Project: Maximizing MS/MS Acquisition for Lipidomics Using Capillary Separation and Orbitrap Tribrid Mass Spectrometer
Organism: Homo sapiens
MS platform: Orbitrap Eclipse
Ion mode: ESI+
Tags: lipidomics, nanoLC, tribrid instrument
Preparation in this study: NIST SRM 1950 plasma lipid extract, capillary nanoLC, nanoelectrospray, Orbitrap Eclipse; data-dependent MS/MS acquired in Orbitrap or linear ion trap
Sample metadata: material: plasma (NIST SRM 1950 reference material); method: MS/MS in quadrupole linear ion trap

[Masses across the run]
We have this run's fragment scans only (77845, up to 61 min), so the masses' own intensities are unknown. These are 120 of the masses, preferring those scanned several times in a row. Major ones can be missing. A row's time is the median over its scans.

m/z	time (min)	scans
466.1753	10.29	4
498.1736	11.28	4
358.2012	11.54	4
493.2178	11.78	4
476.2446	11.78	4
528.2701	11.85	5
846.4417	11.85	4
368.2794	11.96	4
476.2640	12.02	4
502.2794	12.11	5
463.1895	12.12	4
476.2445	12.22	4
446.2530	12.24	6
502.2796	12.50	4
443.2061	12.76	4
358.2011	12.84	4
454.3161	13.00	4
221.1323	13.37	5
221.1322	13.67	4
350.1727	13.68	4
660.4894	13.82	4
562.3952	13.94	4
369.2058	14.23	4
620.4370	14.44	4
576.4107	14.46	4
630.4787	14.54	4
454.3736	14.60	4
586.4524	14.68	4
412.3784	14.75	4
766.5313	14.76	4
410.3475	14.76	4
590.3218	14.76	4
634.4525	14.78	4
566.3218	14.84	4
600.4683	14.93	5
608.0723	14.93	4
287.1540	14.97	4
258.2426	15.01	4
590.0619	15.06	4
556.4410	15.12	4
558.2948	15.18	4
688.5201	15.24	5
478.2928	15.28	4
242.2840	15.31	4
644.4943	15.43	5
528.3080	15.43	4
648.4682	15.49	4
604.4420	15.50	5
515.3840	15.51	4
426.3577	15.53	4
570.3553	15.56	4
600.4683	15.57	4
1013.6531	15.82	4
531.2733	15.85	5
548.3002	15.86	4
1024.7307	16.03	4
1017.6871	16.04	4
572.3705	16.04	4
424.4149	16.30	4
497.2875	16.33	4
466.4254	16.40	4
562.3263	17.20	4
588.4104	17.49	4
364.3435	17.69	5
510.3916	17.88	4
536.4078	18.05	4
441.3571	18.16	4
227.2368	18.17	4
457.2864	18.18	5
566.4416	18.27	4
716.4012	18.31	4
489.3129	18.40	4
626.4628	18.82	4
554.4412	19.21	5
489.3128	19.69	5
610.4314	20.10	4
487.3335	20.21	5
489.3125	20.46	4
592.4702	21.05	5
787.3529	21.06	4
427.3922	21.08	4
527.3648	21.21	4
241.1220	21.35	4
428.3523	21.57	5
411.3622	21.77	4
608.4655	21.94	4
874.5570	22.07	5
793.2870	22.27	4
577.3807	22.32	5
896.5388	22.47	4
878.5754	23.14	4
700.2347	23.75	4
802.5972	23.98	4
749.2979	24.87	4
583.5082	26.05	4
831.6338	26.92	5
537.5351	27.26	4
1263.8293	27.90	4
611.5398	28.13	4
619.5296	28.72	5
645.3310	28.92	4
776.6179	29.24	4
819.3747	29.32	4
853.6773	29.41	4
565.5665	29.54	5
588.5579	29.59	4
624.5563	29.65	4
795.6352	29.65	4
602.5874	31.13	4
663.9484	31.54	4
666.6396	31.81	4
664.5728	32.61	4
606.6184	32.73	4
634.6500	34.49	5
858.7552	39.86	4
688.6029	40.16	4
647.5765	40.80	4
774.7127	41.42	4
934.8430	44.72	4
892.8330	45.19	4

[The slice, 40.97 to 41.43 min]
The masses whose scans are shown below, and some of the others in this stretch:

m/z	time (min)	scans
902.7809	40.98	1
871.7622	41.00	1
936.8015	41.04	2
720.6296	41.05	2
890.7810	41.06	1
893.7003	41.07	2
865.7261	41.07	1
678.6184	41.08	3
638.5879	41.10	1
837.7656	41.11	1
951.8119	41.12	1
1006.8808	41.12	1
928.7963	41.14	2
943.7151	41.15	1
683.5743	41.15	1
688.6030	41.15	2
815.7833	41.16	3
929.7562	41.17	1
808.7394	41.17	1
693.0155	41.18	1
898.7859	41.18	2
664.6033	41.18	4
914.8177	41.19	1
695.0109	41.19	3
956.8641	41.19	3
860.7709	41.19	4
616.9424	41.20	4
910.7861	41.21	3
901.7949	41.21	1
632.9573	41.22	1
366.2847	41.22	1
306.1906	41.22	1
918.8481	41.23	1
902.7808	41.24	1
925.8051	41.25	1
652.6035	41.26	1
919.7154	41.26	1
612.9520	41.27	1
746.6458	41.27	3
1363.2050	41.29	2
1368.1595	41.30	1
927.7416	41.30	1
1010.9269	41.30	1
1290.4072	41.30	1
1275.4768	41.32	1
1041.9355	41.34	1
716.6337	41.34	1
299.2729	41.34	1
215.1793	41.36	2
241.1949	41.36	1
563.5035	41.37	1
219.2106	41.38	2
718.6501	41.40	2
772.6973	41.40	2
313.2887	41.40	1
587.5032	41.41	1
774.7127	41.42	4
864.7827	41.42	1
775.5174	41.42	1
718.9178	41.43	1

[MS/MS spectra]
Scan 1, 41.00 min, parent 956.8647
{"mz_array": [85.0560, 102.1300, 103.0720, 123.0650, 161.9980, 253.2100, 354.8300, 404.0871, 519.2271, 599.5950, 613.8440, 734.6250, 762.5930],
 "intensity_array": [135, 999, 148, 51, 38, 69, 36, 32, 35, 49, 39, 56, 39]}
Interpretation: Tentative composition C61H114NO6+. Some main peaks are unassigned, so the spectrum may be mixed.

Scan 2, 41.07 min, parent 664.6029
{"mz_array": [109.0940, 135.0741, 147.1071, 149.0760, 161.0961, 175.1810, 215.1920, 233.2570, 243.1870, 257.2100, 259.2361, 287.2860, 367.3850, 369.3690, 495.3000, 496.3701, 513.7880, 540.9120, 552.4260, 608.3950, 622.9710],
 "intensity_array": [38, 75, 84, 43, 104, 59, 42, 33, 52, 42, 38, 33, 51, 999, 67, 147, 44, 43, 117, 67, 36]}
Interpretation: Tentative composition C45H78NO2+. A better scan would help confirm this. Some main peaks are unassigned, so the spectrum may be mixed.

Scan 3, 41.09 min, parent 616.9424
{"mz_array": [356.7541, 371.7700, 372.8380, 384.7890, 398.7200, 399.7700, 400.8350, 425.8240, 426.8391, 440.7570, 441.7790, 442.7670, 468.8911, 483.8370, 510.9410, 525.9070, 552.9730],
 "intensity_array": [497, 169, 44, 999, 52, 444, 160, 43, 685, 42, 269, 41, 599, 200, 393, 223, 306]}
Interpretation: Reads as inorganic or metal-containing ion. (p = 0.65)

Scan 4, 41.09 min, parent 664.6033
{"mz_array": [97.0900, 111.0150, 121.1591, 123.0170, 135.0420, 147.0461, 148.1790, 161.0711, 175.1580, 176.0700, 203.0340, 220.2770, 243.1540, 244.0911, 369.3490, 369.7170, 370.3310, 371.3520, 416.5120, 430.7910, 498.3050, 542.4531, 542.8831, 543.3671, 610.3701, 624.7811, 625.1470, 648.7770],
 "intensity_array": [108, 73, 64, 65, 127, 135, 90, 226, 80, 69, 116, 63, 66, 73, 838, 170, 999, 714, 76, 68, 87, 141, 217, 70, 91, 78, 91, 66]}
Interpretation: Fragments are those of a cholesteryl ester. Mass fits CE 18:3, C45H74O2, as [M+NH4]+. The chain is known only by its carbons and double bonds.
Fragment ions:
- m/z 176.0700 C10H10NO2+

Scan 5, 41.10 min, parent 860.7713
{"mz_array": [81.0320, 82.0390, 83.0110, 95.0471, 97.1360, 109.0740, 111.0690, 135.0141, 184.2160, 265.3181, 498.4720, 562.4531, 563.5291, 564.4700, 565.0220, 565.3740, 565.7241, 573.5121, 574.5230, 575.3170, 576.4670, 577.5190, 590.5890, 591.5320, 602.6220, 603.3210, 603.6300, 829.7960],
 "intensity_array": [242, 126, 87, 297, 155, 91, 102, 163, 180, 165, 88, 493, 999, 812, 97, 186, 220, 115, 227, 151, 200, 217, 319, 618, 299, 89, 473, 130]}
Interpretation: Tentative composition C54H102NO6+.

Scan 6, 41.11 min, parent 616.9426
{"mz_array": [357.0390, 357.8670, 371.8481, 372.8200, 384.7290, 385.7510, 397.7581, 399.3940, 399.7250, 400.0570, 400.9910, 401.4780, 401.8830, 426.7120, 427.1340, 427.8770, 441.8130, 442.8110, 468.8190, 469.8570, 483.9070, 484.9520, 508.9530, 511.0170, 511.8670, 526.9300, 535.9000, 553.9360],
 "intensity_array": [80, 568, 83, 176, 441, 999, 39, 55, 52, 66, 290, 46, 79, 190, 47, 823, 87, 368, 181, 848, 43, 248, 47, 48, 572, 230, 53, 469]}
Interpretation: Reads as inorganic or metal-containing ion. (p = 0.65)

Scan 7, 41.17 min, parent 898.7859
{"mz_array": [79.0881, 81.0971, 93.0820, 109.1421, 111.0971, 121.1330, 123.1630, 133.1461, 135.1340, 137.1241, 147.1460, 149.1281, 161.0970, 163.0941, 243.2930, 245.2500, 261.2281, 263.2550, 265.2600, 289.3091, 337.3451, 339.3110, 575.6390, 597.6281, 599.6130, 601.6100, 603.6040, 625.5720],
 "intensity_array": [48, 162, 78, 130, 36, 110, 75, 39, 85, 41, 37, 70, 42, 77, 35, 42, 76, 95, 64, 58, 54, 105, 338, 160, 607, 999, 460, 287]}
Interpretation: Tentative composition C57H104NO6+.

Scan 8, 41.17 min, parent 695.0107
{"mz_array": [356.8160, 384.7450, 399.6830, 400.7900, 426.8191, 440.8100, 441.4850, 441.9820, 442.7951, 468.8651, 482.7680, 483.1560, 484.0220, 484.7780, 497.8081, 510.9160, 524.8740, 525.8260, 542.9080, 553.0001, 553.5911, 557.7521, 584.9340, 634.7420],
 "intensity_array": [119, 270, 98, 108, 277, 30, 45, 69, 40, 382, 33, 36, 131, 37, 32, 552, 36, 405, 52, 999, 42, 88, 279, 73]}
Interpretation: Reads as inorganic or metal-containing ion. (p = 0.65)

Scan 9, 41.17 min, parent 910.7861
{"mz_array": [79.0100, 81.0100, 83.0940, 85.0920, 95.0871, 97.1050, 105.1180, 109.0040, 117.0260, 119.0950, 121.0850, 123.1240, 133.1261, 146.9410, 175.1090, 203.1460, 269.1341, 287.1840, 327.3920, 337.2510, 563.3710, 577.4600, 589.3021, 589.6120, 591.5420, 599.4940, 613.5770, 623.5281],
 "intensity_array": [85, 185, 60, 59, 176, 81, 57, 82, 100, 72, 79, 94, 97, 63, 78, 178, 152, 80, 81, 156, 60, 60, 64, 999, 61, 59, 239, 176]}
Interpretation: The ion is C58H104NO6+. (p = 0.94). Class: Glycerolipids.
Fragment ions:
- m/z 121.0850 C5H13O3+
- m/z 287.1840 C15H27O5+
- m/z 337.2510 C24H33O+

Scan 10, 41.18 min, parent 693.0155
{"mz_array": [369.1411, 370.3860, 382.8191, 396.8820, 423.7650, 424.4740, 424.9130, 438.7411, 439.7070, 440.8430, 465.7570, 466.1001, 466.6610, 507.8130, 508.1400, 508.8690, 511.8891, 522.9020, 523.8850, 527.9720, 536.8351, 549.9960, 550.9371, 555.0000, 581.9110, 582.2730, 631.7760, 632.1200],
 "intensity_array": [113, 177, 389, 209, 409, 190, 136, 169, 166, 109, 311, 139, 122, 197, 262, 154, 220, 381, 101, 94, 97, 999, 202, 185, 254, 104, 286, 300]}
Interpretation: Reads as inorganic or metal-containing ion. (p = 0.65)

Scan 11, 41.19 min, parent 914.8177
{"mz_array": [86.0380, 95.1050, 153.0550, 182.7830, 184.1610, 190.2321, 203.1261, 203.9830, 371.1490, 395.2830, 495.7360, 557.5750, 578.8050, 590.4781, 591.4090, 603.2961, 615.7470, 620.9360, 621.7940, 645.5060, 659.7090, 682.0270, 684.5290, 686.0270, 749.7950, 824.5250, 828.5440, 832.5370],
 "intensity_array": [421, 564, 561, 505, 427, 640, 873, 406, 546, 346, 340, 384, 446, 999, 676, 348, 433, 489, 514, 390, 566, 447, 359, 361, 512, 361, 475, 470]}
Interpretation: Tentative composition C58H108NO6+.

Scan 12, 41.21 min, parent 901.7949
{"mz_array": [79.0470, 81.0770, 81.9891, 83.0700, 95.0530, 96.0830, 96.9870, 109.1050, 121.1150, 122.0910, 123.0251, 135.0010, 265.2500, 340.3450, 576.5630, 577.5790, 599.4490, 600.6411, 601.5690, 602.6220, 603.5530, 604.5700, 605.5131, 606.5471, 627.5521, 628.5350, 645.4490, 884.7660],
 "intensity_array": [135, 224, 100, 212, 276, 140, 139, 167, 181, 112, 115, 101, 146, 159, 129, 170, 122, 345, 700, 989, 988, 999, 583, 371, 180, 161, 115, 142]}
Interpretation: Tentative composition C56H105N2O6+. This ion alone may not settle the call.

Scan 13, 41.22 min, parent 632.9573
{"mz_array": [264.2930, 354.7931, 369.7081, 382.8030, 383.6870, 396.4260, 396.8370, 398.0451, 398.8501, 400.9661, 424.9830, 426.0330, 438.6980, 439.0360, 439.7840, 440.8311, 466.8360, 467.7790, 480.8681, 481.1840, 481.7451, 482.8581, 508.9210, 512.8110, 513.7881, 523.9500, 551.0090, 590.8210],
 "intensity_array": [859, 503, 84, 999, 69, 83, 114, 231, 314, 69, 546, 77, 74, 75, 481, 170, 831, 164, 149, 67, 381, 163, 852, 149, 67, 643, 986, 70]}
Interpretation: Reads as inorganic or metal-containing ion. (p = 0.65)

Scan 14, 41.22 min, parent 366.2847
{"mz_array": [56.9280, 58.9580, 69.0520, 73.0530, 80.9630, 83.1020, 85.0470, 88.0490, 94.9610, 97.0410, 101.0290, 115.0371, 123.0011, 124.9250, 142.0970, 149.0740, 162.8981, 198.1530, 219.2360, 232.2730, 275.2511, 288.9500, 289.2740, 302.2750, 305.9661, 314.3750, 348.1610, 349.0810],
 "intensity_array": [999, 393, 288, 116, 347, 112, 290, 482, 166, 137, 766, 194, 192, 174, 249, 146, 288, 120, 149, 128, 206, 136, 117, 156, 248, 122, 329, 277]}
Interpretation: Formula: undetermined. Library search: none.

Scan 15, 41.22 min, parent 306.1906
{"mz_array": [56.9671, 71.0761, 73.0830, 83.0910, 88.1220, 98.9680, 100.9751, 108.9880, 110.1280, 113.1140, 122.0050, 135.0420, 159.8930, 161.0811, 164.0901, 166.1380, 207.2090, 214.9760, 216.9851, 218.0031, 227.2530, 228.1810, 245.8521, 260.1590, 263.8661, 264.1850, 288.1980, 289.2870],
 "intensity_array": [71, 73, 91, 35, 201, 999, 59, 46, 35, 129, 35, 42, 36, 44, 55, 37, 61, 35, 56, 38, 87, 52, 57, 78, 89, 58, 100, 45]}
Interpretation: Tentative composition C14H28NO6+. A better scan would help confirm this. Some main peaks are unassigned, so the spectrum may be mixed.

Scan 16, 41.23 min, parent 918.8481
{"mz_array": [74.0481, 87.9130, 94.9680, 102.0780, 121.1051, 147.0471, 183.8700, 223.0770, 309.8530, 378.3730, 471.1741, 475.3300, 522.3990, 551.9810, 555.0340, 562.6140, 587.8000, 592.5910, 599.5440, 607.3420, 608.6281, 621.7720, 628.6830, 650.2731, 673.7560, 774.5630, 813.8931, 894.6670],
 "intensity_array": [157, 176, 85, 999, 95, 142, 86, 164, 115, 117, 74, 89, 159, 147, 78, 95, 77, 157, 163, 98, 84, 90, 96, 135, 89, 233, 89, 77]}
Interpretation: Tentative composition C58H112NO6+. Some main peaks are unassigned, so the spectrum may be mixed.

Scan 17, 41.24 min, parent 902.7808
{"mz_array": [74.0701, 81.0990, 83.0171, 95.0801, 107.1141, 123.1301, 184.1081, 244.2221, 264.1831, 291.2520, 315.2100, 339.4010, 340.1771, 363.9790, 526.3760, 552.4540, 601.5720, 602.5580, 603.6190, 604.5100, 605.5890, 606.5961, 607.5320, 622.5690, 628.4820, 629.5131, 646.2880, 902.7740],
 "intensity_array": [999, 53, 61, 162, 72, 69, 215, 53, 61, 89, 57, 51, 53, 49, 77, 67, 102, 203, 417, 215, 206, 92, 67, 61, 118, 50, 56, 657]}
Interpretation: Tentative composition C56H104NO7+. This ion alone may not settle the call.

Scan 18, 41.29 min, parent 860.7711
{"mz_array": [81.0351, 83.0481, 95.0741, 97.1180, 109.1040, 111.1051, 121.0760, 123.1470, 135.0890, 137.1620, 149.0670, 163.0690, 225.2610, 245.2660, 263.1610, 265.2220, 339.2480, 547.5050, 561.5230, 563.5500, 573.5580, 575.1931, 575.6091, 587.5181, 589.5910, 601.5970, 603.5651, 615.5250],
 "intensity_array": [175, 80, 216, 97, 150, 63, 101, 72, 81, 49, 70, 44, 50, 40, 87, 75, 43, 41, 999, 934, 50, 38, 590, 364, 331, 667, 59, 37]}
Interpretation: Tentative composition C54H102NO6+.

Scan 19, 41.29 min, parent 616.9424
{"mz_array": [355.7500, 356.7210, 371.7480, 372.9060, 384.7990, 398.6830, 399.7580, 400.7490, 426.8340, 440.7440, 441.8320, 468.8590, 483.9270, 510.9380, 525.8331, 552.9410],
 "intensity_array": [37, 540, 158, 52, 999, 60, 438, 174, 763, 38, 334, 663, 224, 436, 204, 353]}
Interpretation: Reads as inorganic or metal-containing ion. (p = 0.65)

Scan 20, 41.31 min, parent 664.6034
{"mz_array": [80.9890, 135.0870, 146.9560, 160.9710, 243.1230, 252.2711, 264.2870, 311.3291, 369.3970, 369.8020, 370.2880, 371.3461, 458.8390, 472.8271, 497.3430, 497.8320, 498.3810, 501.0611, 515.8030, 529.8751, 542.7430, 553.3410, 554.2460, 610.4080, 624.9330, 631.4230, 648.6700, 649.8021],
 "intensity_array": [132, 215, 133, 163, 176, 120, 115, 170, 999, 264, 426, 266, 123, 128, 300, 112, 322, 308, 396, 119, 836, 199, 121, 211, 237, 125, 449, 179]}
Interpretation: Tentative composition C45H78NO2+. A better scan would help confirm this. Some main peaks are unassigned, so the spectrum may be mixed.

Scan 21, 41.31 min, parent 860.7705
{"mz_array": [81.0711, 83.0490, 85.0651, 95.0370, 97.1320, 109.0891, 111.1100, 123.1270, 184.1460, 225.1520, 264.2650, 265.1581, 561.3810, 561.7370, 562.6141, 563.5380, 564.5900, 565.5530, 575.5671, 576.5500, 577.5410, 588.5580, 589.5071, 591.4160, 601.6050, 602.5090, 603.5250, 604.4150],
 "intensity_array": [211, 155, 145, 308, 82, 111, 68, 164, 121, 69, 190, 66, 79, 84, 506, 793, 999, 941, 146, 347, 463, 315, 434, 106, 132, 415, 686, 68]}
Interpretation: Tentative composition C54H102NO6+.

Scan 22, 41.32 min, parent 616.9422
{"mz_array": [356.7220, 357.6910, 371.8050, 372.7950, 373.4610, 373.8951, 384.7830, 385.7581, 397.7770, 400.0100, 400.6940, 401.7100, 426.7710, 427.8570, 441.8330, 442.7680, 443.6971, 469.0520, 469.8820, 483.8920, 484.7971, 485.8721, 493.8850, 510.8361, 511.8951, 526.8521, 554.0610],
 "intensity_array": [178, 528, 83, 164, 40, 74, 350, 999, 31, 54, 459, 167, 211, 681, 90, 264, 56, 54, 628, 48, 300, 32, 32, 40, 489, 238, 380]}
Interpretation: Reads as inorganic or metal-containing ion. (p = 0.65)

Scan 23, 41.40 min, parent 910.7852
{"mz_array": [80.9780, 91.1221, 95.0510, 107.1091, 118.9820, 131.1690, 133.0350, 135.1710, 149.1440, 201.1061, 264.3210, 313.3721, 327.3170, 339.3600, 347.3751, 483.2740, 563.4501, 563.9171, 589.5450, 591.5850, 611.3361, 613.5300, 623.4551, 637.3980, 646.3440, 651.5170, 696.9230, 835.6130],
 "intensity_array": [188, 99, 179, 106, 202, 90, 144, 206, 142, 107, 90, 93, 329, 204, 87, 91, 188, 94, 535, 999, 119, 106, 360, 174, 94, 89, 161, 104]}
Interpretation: Tentative composition C58H104NO6+.

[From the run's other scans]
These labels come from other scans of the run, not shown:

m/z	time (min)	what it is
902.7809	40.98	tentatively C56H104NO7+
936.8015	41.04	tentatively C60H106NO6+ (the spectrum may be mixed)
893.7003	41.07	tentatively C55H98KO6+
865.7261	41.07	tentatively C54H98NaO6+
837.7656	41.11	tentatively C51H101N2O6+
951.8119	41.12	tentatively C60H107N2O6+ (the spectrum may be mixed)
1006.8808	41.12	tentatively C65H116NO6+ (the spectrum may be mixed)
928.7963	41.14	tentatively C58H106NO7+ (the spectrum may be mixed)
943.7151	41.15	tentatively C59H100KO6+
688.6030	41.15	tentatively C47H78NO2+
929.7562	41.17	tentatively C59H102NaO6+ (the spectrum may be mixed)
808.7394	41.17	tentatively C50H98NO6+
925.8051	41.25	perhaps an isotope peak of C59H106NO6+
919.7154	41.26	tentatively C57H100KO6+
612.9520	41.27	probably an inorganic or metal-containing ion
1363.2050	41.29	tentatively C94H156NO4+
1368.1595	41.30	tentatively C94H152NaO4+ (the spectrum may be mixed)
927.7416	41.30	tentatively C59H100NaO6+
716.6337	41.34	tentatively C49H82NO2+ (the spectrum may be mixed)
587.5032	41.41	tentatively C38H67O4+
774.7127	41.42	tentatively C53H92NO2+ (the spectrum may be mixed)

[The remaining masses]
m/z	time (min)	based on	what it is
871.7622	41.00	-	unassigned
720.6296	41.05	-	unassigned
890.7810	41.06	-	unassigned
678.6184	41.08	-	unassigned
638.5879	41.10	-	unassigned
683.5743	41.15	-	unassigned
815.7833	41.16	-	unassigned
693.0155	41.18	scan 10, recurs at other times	probably an inorganic or metal-containing ion (perhaps background, or a peak's tail)
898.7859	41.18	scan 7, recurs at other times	tentatively C57H104NO6+ (perhaps background, or a peak's tail)
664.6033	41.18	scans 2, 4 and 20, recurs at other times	CE 18:3, C45H74O2 [M+NH4]+ (perhaps background, or a peak's tail)
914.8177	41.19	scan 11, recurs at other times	tentatively C58H108NO6+ (perhaps background, or a peak's tail)
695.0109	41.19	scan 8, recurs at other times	probably an inorganic or metal-containing ion (perhaps background, or a peak's tail)
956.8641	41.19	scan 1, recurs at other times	tentatively C61H114NO6+ (the spectrum may be mixed) (perhaps background, or a peak's tail)
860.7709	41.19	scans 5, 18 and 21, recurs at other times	tentatively C54H102NO6+ (perhaps background, or a peak's tail)
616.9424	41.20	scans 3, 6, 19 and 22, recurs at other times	probably an inorganic or metal-containing ion (perhaps background, or a peak's tail)
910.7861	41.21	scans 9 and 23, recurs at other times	C58H104NO6+ (perhaps background, or a peak's tail)
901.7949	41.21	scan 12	tentatively C56H105N2O6+
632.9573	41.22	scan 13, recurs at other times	probably an inorganic or metal-containing ion (perhaps background, or a peak's tail)
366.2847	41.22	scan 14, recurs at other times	unassigned (perhaps background, or a peak's tail)
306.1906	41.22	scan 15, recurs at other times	tentatively C14H28NO6+ (the spectrum may be mixed) (perhaps background, or a peak's tail)
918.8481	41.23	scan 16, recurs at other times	tentatively C58H112NO6+ (the spectrum may be mixed) (perhaps background, or a peak's tail)
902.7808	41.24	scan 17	tentatively C56H104NO7+
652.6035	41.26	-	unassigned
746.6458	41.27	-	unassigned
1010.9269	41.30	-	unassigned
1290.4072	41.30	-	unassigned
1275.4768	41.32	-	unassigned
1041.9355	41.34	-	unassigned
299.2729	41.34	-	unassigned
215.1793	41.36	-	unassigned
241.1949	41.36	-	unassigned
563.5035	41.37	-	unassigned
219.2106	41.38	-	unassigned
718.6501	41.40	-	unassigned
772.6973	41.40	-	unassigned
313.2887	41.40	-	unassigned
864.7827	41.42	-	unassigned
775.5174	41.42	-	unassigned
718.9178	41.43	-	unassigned